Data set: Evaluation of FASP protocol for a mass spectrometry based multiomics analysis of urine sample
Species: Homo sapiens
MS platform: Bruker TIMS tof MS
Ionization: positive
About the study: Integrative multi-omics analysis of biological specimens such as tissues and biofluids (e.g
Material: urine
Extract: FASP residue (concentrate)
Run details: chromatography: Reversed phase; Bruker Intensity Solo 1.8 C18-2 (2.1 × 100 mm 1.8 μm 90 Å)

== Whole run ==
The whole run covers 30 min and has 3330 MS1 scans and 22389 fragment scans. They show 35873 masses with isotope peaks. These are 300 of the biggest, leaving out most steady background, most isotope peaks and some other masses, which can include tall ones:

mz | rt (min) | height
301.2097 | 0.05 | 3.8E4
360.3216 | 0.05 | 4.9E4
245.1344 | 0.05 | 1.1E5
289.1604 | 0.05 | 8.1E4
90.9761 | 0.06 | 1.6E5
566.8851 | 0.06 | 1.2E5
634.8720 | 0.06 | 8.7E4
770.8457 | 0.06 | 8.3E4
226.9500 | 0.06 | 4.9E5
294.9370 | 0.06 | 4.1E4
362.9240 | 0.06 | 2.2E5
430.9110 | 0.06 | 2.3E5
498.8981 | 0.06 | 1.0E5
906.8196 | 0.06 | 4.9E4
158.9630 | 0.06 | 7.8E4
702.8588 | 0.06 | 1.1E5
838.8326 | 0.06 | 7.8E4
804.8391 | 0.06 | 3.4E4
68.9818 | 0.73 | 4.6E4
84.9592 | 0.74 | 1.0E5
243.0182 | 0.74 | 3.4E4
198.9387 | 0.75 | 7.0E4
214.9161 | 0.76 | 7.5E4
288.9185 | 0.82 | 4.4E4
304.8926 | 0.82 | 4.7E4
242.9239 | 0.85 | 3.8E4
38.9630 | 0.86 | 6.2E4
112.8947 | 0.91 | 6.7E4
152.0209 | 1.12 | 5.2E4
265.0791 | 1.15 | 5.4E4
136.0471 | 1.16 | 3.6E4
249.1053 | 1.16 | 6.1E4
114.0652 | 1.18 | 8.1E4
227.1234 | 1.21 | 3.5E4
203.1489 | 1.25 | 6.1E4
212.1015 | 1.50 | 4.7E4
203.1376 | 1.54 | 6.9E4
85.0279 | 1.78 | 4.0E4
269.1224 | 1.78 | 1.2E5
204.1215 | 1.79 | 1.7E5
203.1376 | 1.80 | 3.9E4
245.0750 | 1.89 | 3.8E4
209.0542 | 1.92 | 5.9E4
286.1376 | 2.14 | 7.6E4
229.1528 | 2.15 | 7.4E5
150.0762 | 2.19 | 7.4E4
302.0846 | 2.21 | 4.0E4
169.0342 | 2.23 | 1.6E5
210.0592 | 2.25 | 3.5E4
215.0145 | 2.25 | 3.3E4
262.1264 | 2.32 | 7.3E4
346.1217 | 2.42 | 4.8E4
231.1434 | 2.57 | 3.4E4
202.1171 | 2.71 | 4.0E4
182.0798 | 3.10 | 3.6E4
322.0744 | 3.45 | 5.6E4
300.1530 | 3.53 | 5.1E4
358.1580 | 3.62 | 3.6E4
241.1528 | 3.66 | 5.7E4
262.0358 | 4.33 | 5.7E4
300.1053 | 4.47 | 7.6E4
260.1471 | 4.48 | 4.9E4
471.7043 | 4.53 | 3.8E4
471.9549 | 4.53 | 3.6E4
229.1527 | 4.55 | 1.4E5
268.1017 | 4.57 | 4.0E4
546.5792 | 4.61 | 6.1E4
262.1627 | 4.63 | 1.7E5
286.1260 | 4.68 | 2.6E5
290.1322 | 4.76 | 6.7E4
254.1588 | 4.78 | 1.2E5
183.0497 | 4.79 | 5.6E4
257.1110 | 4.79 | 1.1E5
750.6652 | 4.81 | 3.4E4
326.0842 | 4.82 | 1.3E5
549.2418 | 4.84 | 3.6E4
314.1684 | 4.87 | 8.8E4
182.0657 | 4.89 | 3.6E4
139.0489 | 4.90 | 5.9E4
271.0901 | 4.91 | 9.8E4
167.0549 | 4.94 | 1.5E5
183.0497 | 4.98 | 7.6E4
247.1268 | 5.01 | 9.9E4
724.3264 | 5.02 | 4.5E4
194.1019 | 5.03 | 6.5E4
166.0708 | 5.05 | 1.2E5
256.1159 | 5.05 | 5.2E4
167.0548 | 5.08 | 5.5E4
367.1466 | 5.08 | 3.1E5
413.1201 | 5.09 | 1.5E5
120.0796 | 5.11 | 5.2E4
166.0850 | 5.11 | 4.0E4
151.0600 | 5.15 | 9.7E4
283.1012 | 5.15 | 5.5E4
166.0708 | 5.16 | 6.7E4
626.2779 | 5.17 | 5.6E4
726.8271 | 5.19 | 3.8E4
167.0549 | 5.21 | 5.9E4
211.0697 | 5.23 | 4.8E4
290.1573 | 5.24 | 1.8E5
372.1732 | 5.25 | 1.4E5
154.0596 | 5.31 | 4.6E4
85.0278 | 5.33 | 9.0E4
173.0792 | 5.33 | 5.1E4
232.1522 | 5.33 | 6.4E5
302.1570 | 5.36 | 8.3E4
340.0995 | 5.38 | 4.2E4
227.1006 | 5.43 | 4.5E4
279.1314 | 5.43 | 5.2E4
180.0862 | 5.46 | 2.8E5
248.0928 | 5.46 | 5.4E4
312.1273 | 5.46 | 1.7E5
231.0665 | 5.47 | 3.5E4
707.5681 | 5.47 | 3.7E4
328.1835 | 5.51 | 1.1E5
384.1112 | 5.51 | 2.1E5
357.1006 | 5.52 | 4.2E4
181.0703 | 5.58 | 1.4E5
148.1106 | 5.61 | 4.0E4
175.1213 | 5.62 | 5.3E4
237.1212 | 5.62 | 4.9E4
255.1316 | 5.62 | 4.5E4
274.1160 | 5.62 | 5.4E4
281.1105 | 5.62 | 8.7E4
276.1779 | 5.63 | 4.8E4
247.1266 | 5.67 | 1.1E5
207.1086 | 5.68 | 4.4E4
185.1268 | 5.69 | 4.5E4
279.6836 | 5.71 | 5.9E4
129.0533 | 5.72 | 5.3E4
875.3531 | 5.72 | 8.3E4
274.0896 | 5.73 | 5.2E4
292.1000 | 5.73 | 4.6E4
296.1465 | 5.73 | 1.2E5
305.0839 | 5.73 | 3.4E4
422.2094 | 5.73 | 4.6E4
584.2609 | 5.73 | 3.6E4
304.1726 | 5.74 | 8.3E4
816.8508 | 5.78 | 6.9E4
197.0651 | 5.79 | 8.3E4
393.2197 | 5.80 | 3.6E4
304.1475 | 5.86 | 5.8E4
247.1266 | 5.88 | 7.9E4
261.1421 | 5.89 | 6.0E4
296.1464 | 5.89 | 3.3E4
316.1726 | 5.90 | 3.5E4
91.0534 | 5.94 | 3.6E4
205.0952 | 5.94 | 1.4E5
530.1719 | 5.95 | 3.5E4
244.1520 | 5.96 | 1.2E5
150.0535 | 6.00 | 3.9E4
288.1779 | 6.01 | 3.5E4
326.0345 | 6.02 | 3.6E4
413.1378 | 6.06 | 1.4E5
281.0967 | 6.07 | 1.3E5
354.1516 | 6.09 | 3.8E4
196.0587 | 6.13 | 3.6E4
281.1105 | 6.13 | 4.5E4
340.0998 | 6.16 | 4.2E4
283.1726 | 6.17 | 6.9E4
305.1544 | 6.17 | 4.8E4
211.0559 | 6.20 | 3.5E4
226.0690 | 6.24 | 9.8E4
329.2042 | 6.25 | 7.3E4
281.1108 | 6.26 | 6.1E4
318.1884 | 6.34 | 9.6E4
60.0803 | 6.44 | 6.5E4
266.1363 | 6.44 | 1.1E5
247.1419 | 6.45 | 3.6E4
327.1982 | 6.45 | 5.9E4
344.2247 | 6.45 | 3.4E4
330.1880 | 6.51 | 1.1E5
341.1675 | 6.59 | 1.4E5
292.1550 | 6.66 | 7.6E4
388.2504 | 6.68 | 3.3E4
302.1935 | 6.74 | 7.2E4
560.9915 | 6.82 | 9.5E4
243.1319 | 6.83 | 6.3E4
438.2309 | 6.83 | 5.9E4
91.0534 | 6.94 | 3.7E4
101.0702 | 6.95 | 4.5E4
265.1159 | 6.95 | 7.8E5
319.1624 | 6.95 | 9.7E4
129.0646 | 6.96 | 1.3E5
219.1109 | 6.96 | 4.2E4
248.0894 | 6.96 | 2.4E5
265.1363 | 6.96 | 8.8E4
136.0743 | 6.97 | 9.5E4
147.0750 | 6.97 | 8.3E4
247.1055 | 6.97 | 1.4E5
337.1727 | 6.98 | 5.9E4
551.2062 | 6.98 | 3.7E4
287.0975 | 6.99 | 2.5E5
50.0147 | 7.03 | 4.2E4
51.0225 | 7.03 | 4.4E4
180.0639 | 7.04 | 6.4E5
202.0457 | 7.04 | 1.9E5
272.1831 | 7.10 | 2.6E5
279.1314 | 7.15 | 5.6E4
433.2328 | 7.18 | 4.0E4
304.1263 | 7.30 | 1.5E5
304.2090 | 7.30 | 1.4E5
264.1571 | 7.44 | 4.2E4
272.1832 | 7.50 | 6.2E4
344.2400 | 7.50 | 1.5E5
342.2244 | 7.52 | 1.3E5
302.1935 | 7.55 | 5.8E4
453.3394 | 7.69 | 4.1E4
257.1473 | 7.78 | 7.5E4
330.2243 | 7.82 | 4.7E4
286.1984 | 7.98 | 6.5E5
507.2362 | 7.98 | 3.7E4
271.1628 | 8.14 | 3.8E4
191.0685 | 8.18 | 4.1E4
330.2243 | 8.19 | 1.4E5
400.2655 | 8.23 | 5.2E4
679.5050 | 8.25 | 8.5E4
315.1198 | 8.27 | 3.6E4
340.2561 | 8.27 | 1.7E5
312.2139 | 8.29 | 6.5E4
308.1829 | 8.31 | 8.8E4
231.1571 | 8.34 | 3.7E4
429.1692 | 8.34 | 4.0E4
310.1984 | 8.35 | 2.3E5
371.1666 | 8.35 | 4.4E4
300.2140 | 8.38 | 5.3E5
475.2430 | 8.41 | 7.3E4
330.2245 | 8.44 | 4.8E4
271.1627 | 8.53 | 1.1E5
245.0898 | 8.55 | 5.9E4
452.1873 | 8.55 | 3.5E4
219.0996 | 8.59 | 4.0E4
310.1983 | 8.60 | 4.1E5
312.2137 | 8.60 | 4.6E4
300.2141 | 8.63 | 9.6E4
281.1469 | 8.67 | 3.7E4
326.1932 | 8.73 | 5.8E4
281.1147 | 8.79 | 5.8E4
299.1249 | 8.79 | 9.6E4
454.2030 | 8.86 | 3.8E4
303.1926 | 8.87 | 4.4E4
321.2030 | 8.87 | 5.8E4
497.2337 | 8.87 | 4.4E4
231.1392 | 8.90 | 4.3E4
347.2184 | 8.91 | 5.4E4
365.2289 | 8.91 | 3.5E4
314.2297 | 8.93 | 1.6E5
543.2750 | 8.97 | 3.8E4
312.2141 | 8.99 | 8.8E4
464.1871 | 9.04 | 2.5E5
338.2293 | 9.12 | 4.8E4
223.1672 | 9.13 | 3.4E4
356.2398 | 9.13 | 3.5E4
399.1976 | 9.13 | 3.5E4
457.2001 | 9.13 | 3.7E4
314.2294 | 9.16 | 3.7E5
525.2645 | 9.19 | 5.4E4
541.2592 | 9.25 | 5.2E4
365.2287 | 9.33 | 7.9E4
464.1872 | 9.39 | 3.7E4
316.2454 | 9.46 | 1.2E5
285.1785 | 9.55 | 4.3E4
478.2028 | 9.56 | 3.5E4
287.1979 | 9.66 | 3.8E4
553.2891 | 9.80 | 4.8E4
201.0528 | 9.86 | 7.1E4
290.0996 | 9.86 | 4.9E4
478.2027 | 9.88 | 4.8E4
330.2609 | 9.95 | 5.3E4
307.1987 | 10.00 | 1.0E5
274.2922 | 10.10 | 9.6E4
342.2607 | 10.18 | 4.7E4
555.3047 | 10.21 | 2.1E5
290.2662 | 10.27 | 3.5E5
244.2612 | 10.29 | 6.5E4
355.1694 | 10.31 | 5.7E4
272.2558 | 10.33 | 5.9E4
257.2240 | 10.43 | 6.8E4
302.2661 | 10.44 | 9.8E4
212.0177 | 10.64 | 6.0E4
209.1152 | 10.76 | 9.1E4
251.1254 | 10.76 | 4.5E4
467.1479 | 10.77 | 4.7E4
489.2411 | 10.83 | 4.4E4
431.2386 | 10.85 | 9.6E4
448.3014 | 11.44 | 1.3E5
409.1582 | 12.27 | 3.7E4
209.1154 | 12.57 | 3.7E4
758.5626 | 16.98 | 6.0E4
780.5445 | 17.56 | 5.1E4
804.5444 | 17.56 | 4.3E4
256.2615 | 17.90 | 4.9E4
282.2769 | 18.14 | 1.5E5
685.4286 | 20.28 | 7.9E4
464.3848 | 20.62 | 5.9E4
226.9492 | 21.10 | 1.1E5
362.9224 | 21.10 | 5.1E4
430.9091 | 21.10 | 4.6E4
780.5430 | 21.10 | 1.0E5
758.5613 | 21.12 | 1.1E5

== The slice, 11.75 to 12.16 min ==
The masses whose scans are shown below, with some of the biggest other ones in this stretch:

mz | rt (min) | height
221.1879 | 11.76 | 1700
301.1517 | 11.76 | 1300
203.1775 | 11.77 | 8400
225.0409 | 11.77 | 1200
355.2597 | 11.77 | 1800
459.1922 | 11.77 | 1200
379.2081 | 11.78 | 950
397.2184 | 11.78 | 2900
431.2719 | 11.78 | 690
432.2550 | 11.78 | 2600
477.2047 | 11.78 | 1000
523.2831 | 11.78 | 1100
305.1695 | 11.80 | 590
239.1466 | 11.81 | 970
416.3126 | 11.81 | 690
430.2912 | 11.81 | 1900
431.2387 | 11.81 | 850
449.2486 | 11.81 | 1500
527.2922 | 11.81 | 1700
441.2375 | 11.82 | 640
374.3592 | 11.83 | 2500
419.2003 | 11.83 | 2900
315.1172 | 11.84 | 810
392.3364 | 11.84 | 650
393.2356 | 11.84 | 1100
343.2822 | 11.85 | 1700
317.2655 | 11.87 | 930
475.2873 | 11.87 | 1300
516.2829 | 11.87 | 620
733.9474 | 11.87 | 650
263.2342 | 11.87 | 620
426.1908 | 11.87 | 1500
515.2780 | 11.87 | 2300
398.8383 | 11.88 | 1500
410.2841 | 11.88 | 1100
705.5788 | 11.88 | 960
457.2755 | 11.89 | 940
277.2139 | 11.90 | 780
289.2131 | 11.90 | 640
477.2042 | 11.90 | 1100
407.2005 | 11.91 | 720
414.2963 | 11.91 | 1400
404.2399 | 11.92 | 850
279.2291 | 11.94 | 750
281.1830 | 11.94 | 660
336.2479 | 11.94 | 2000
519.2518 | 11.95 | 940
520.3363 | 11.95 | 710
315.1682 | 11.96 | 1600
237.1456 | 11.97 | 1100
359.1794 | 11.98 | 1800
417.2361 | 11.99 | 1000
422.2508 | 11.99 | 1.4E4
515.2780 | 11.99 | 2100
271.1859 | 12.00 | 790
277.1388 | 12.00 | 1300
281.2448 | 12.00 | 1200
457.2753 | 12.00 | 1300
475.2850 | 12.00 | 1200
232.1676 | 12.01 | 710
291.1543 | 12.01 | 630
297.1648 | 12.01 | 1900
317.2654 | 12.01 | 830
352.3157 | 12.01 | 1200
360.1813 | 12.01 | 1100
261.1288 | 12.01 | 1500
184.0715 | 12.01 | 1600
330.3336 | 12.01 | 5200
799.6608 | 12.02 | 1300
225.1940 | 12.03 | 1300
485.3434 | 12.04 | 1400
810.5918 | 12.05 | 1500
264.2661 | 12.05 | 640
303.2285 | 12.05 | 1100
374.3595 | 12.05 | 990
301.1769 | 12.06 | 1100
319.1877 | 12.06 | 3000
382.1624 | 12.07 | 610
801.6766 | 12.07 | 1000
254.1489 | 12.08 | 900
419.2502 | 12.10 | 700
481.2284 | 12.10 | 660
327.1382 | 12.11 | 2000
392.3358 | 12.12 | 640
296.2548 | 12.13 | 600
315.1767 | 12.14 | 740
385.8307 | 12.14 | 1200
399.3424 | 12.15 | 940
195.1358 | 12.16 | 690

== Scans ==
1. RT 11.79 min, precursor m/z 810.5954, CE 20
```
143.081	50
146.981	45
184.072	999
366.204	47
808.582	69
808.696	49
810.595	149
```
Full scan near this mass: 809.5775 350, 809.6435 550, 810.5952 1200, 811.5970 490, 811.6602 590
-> C46H85NO8P+; most likely C46H84NO8P as [M+H]+. No structure assigned. A better scan would help confirm this. Estimated probability 0.93.
Peak formulas, by exact mass:
m/z 184.072 C5H15NO4P+
m/z 366.204 C23H28NO3+
m/z 810.595 C46H85NO8P+ (precursor)

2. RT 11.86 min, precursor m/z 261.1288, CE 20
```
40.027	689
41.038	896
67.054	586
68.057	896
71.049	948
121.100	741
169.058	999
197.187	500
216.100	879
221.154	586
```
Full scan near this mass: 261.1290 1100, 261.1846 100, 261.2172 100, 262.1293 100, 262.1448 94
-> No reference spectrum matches. No confident formula. Low-mass fragments fit 121.100 C9H13+, 67.054 C5H7+, 41.038 C3H5+.

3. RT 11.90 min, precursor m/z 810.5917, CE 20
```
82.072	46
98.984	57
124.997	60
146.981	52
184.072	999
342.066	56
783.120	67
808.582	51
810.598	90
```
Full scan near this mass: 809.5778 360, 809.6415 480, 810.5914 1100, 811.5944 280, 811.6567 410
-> Likely the lipid PC 38:4 (C46H84NO8P, [M+H]+). A better scan would help confirm this. Estimated probability 0.75.
Peak formulas, by exact mass:
m/z 98.984 H4O4P+
m/z 184.072 C5H15NO4P+
m/z 810.598 C46H85NO8P+ (precursor)

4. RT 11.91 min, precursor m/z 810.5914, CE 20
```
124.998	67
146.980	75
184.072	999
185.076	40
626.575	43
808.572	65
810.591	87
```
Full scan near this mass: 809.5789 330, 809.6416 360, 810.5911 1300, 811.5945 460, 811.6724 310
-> C46H85NO8P+; most likely C46H84NO8P as [M+H]+. No structure assigned. Estimated probability 0.95.
Peak formulas, by exact mass:
m/z 184.072 C5H15NO4P+
m/z 810.591 C46H85NO8P+ (precursor)

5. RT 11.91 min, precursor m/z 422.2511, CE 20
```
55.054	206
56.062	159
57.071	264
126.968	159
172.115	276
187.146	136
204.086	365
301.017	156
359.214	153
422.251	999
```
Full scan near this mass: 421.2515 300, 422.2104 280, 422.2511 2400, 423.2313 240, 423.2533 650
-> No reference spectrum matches. No confident formula. Low-mass fragments fit 55.054 C4H7+.

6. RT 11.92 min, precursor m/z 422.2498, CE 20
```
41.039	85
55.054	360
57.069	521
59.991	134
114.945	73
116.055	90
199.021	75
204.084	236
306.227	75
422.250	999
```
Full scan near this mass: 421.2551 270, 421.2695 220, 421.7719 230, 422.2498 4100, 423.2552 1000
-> Best ion formula, uncertain: C23H36NO6+. Estimated probability 0.57.
Peak formulas, by exact mass:
m/z 41.039 C3H5+
m/z 55.054 C4H7+
m/z 57.069 C4H9+
m/z 204.084 C8H14NO5+
m/z 422.250 C23H36NO6+ (precursor)

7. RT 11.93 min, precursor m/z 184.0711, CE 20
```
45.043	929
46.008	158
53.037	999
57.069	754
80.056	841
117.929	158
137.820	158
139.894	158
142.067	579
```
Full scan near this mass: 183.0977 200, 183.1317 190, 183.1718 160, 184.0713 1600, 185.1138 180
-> The ion is C5H15NO4P+. Possibly formed in the source. Much of the strong signal is not assigned to this ion.

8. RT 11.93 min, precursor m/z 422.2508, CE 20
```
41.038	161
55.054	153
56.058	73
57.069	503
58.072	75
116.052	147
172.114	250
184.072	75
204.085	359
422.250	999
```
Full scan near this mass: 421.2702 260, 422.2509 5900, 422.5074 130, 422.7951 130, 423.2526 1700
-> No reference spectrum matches. No confident formula. Low-mass fragments fit 57.069 C4H9+, 55.054 C4H7+, 41.038 C3H5+.

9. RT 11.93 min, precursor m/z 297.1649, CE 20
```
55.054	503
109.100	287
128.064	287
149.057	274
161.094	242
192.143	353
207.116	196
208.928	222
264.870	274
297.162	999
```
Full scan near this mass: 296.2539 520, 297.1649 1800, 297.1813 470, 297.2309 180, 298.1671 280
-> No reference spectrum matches. No confident formula. Low-mass fragments fit 109.100 C8H13+, 55.054 C4H7+.

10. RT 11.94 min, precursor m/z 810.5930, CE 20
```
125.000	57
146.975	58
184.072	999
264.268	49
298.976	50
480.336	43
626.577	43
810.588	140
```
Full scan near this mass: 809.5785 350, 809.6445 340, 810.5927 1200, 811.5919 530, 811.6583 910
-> Lipid: PC 38:4 (C46H84NO8P, [M+H]+). Sum composition; the individual chains are not resolved.
Peak formulas, by exact mass:
m/z 125.000 C2H6O4P+
m/z 184.072 C5H15NO4P+
m/z 810.588 C46H85NO8P+ (precursor)

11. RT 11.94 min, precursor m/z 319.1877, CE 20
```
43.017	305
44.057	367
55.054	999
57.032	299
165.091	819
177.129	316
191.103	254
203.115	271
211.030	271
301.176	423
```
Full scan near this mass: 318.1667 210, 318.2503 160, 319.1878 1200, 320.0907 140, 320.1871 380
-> Best ion formula, uncertain: C19H27O4+.

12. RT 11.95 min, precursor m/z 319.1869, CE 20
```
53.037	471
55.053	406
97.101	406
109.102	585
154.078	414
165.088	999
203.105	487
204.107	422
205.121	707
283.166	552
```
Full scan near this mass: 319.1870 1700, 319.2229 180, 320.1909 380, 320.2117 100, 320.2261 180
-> Best ion formula, uncertain: C19H27O4+. A better scan would help confirm this.

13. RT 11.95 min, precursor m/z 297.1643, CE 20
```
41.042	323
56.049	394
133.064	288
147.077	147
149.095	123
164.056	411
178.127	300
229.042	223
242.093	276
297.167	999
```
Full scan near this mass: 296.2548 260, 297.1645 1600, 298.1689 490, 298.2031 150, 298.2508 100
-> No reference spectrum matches. No confident formula. Low-mass fragments fit 149.095 C10H13O+, 56.049 C3H6N+.

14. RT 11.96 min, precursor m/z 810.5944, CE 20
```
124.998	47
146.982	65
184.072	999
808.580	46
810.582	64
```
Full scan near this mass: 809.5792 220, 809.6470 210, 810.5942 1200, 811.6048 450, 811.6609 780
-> Likely the lipid PC 38:4 (C46H84NO8P, [M+H]+). A better scan would help confirm this. Estimated probability 0.75.
Peak formulas, by exact mass:
m/z 124.998 C2H6O4P+
m/z 184.072 C5H15NO4P+

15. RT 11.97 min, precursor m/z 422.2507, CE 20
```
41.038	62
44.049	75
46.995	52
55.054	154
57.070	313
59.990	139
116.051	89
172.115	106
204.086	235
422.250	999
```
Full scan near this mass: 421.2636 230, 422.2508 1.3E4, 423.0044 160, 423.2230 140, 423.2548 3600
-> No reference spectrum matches. No confident formula. Low-mass fragments fit 57.070 C4H9+, 55.054 C4H7+, 44.049 C2H6N+, 41.038 C3H5+.

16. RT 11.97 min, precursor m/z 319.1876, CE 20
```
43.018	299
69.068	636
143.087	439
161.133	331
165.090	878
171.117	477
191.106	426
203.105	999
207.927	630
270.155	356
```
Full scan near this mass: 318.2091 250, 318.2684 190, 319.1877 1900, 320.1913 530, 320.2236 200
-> Best ion formula, uncertain: C19H27O4+.

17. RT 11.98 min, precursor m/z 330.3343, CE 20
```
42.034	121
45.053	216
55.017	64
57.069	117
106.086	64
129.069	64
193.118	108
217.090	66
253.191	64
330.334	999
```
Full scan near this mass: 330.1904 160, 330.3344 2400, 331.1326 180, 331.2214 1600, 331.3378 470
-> Best ion formula, uncertain: C20H44NO2+. A better scan would help confirm this.

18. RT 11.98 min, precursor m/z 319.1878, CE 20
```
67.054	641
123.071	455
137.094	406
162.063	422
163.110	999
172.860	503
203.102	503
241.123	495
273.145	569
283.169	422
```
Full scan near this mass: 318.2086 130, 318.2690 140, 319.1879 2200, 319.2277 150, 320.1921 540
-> Best ion formula, uncertain: C19H27O4+. Much of the strong signal is not assigned to this ion.

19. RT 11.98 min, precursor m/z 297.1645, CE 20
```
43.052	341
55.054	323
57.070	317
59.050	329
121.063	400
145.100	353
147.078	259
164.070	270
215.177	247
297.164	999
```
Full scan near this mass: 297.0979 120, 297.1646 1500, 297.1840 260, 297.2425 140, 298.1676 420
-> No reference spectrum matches. No confident formula. Low-mass fragments fit 145.100 C11H13+, 55.054 C4H7+.

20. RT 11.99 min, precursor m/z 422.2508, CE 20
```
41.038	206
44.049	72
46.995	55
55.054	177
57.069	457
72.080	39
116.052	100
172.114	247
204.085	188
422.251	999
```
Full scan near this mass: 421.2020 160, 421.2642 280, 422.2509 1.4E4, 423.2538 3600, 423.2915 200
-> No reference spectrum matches. No confident formula. Low-mass fragments fit 72.080 C4H10N+, 57.069 C4H9+, 55.054 C4H7+, 44.049 C2H6N+, 41.038 C3H5+.

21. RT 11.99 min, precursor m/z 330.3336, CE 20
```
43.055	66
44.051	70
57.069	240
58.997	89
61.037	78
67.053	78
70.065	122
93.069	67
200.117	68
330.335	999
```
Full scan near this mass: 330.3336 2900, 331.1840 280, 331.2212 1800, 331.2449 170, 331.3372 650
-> Best ion formula, uncertain: C20H44NO2+. Estimated probability 0.89.
Peak formulas, by exact mass:
m/z 57.069 C4H9+
m/z 67.053 C5H7+
m/z 93.069 C7H9+
m/z 330.335 C20H44NO2+ (precursor)

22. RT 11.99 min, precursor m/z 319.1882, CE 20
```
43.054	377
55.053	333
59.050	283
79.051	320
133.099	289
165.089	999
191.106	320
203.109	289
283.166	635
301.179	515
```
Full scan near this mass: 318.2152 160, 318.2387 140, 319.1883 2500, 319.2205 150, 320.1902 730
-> Best ion formula, uncertain: C19H27O4+. A better scan would help confirm this.

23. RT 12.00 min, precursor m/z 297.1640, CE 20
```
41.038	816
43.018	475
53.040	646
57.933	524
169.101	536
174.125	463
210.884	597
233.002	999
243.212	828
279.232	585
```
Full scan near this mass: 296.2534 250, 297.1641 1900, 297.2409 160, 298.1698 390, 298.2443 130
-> Best ion formula, uncertain: C14H26NaO5+. This spectrum alone may not be enough to confirm it. Much of the strong signal is not assigned to this ion.

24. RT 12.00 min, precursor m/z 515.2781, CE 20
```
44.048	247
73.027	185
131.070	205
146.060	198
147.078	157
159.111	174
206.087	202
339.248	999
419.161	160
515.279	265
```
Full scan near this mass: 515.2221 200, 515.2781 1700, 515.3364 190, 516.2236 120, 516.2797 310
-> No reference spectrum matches. No confident formula. Precursor loses C6H8O6 to 339.248. Low-mass fragments fit 159.111 C7H15N2O2+.

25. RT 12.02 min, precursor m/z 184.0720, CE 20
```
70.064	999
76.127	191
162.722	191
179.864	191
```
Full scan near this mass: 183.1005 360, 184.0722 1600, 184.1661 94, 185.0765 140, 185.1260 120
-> The ion is C5H15NO4P+. Possibly formed in the source. Estimated probability 0.97.
Peak formulas, by exact mass:
m/z 70.064 C4H8N+

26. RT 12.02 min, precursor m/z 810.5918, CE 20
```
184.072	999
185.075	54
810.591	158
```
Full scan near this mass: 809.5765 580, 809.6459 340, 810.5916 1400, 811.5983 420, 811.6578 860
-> C46H85NO8P+; most likely C46H84NO8P as [M+H]+. No structure assigned. Estimated probability 0.94.
Peak formulas, by exact mass:
m/z 184.072 C5H15NO4P+
m/z 810.591 C46H85NO8P+ (precursor)

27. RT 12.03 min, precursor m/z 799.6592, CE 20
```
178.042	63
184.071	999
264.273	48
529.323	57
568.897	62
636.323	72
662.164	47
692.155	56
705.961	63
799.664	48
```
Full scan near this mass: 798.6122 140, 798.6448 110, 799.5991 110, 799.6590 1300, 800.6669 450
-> Fragments are those of a sphingomyelin. Mass fits SM 41:2;O2, C46H91N2O6P, as [M+H]+.
Peak formulas, by exact mass:
m/z 184.071 C5H15NO4P+
m/z 799.664 C46H92N2O6P+ (precursor)

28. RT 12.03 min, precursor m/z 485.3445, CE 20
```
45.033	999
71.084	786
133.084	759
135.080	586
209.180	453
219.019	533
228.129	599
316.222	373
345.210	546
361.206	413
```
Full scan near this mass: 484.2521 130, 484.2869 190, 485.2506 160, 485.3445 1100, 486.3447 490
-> Best ion formula, uncertain: C27H49O7+. A better scan would help confirm this. Much of the strong signal is not assigned to this ion.

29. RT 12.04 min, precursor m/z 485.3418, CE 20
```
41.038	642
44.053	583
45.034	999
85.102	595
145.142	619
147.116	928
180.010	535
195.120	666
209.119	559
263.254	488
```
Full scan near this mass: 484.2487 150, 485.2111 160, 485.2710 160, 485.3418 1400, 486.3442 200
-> Best ion formula, uncertain: C27H49O7+. A better scan would help confirm this. Much of the strong signal is not assigned to this ion.

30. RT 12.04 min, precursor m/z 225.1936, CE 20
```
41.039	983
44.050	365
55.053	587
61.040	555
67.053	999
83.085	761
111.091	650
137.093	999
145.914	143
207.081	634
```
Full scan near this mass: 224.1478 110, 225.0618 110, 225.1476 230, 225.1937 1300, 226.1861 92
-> Best ion formula, uncertain: C13H25N2O+. Estimated probability 0.61.
Peak formulas, by exact mass:
m/z 41.039 C3H5+
m/z 44.050 C2H6N+
m/z 55.053 C4H7+
m/z 67.053 C5H7+
m/z 83.085 C6H11+
m/z 111.091 C6H11N2+

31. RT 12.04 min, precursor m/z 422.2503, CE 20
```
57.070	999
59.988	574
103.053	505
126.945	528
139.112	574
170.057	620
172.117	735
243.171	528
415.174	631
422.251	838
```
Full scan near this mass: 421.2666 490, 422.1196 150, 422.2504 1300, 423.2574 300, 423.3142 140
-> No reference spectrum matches. No confident formula. Low-mass fragments fit 103.053 C8H7+, 57.070 C4H9+.

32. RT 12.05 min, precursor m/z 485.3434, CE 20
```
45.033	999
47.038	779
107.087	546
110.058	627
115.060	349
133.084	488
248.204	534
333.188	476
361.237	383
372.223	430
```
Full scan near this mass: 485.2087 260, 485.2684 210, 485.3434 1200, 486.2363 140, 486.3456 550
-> Best ion formula, uncertain: C27H49O7+. A better scan would help confirm this.

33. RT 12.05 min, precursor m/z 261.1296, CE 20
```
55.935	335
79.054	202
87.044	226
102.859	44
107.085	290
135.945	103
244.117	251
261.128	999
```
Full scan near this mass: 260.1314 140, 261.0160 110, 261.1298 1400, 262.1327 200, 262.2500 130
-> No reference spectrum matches. No confident formula. Low-mass fragments fit 107.085 C8H11+, 79.054 C6H7+.

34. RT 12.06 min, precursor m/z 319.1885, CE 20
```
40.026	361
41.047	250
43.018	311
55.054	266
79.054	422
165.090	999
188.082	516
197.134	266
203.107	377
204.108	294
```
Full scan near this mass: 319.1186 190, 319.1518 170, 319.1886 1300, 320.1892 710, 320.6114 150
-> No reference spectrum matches. No confident formula. Low-mass fragments fit 165.090 C10H13O2+, 79.054 C6H7+, 55.054 C4H7+, 43.018 C2H3O+.

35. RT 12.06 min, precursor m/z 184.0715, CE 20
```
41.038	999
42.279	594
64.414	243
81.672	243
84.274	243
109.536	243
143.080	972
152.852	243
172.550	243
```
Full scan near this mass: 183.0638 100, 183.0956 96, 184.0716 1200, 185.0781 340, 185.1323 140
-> The ion is C5H15NO4P+. Possibly formed in the source. Much of the strong signal is not assigned to this ion.

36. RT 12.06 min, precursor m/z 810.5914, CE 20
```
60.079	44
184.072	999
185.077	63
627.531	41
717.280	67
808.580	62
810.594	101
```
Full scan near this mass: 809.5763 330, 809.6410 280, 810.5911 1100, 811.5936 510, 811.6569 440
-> C46H85NO8P+; most likely C46H84NO8P as [M+H]+. No structure assigned. Estimated probability 0.92.
Peak formulas, by exact mass:
m/z 60.079 C3H10N+
m/z 184.072 C5H15NO4P+
m/z 627.531 C41H71O4+
m/z 810.594 C46H85NO8P+ (precursor)

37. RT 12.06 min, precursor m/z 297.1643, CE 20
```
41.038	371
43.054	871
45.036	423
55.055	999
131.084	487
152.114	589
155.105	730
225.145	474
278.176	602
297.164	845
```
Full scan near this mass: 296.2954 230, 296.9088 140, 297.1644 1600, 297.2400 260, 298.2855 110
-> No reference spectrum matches. No confident formula. Low-mass fragments fit 131.084 C10H11+, 43.054 C3H7+, 41.038 C3H5+.

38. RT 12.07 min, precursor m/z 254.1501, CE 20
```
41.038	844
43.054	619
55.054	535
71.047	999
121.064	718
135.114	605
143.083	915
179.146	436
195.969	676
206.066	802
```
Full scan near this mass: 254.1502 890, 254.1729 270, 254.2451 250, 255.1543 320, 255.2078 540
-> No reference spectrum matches. No confident formula. Low-mass fragments fit 121.064 C8H9O+, 55.054 C4H7+, 43.054 C3H7+, 41.038 C3H5+. The spectrum may be mixed.

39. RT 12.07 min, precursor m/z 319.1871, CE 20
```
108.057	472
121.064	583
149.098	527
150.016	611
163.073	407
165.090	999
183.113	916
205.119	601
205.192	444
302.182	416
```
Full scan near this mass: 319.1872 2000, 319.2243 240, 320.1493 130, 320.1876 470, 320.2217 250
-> Best ion formula, uncertain: C19H27O4+. Much of the strong signal is not assigned to this ion.

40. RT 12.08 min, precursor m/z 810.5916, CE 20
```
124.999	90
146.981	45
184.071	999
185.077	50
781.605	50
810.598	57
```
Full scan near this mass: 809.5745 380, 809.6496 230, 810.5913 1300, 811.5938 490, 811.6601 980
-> C46H85NO8P+; most likely C46H84NO8P as [M+H]+. No structure assigned. Estimated probability 0.93.
Peak formulas, by exact mass:
m/z 124.999 C2H6O4P+
m/z 184.071 C5H15NO4P+
m/z 810.598 C46H85NO8P+ (precursor)

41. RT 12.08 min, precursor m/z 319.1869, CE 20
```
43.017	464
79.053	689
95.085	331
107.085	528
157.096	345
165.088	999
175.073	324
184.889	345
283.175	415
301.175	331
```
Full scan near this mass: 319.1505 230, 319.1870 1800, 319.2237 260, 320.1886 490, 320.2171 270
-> Best ion formula, uncertain: C19H27O4+. Much of the strong signal is not assigned to this ion.

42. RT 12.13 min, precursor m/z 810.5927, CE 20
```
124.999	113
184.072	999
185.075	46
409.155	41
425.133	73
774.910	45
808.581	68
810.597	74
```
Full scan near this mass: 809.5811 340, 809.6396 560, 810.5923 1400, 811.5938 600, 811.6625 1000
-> C46H85NO8P+; most likely C46H84NO8P as [M+H]+. No structure assigned. Estimated probability 0.91. Likely class: Glycerophospholipids.
Peak formulas, by exact mass:
m/z 124.999 C2H6O4P+
m/z 184.072 C5H15NO4P+
m/z 810.597 C46H85NO8P+ (precursor)

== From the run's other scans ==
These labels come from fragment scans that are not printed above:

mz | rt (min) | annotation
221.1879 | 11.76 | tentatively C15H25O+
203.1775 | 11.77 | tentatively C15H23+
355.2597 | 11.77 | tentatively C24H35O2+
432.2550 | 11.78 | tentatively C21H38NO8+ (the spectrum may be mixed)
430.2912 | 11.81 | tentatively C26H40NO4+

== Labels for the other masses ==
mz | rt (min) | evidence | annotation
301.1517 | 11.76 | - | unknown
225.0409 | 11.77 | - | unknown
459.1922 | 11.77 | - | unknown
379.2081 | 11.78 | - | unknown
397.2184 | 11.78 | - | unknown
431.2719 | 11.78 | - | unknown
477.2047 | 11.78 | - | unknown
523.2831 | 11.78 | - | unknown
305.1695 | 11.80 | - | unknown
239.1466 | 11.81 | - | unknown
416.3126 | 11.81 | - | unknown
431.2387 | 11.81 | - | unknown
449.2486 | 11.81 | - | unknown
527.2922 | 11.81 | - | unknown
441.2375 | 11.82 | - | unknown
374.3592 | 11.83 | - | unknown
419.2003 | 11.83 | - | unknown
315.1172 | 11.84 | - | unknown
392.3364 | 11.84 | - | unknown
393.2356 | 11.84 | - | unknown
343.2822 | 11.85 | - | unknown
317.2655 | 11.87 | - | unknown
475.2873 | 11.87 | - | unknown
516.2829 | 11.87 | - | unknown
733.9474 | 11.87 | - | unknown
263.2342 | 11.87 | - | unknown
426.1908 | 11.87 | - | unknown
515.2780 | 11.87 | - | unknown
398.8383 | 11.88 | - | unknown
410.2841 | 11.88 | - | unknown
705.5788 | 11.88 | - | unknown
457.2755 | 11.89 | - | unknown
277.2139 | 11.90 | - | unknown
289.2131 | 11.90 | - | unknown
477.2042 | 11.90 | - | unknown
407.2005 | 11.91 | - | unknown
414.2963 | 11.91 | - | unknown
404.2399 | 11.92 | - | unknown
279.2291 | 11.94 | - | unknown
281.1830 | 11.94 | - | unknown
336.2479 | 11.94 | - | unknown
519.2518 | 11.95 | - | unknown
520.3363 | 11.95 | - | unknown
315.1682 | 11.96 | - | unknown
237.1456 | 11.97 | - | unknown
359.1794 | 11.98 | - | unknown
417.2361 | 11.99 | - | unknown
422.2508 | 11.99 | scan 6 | tentatively C23H36NO6+
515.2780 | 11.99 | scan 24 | unknown
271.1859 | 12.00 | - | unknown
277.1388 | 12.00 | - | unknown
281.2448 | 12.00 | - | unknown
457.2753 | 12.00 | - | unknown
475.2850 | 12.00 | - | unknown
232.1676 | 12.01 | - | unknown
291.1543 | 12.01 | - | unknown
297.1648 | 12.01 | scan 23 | tentatively C14H26NaO5+ (the spectrum may be mixed)
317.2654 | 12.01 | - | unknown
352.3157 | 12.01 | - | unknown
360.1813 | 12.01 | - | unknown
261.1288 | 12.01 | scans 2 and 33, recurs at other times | unknown (perhaps background, or a peak's tail)
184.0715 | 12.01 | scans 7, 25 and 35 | probably C5H15NO4P+ (the spectrum may be mixed)
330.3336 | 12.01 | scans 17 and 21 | tentatively C20H44NO2+
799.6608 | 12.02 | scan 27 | SM 41:2;O2, C46H91N2O6P [M+H]+
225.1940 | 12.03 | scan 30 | tentatively C13H25N2O+
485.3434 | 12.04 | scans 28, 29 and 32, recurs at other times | tentatively C27H49O7+ (the spectrum may be mixed) (perhaps background, or a peak's tail)
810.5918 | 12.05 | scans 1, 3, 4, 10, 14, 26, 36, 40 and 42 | likely PC 38:4, C46H84NO8P [M+H]+
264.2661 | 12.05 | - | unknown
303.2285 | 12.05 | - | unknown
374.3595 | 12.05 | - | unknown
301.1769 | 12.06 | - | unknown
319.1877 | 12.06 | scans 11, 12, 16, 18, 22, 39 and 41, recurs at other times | tentatively C19H27O4+ (perhaps background, or a peak's tail)
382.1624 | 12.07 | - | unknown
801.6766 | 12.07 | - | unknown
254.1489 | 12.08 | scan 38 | unknown
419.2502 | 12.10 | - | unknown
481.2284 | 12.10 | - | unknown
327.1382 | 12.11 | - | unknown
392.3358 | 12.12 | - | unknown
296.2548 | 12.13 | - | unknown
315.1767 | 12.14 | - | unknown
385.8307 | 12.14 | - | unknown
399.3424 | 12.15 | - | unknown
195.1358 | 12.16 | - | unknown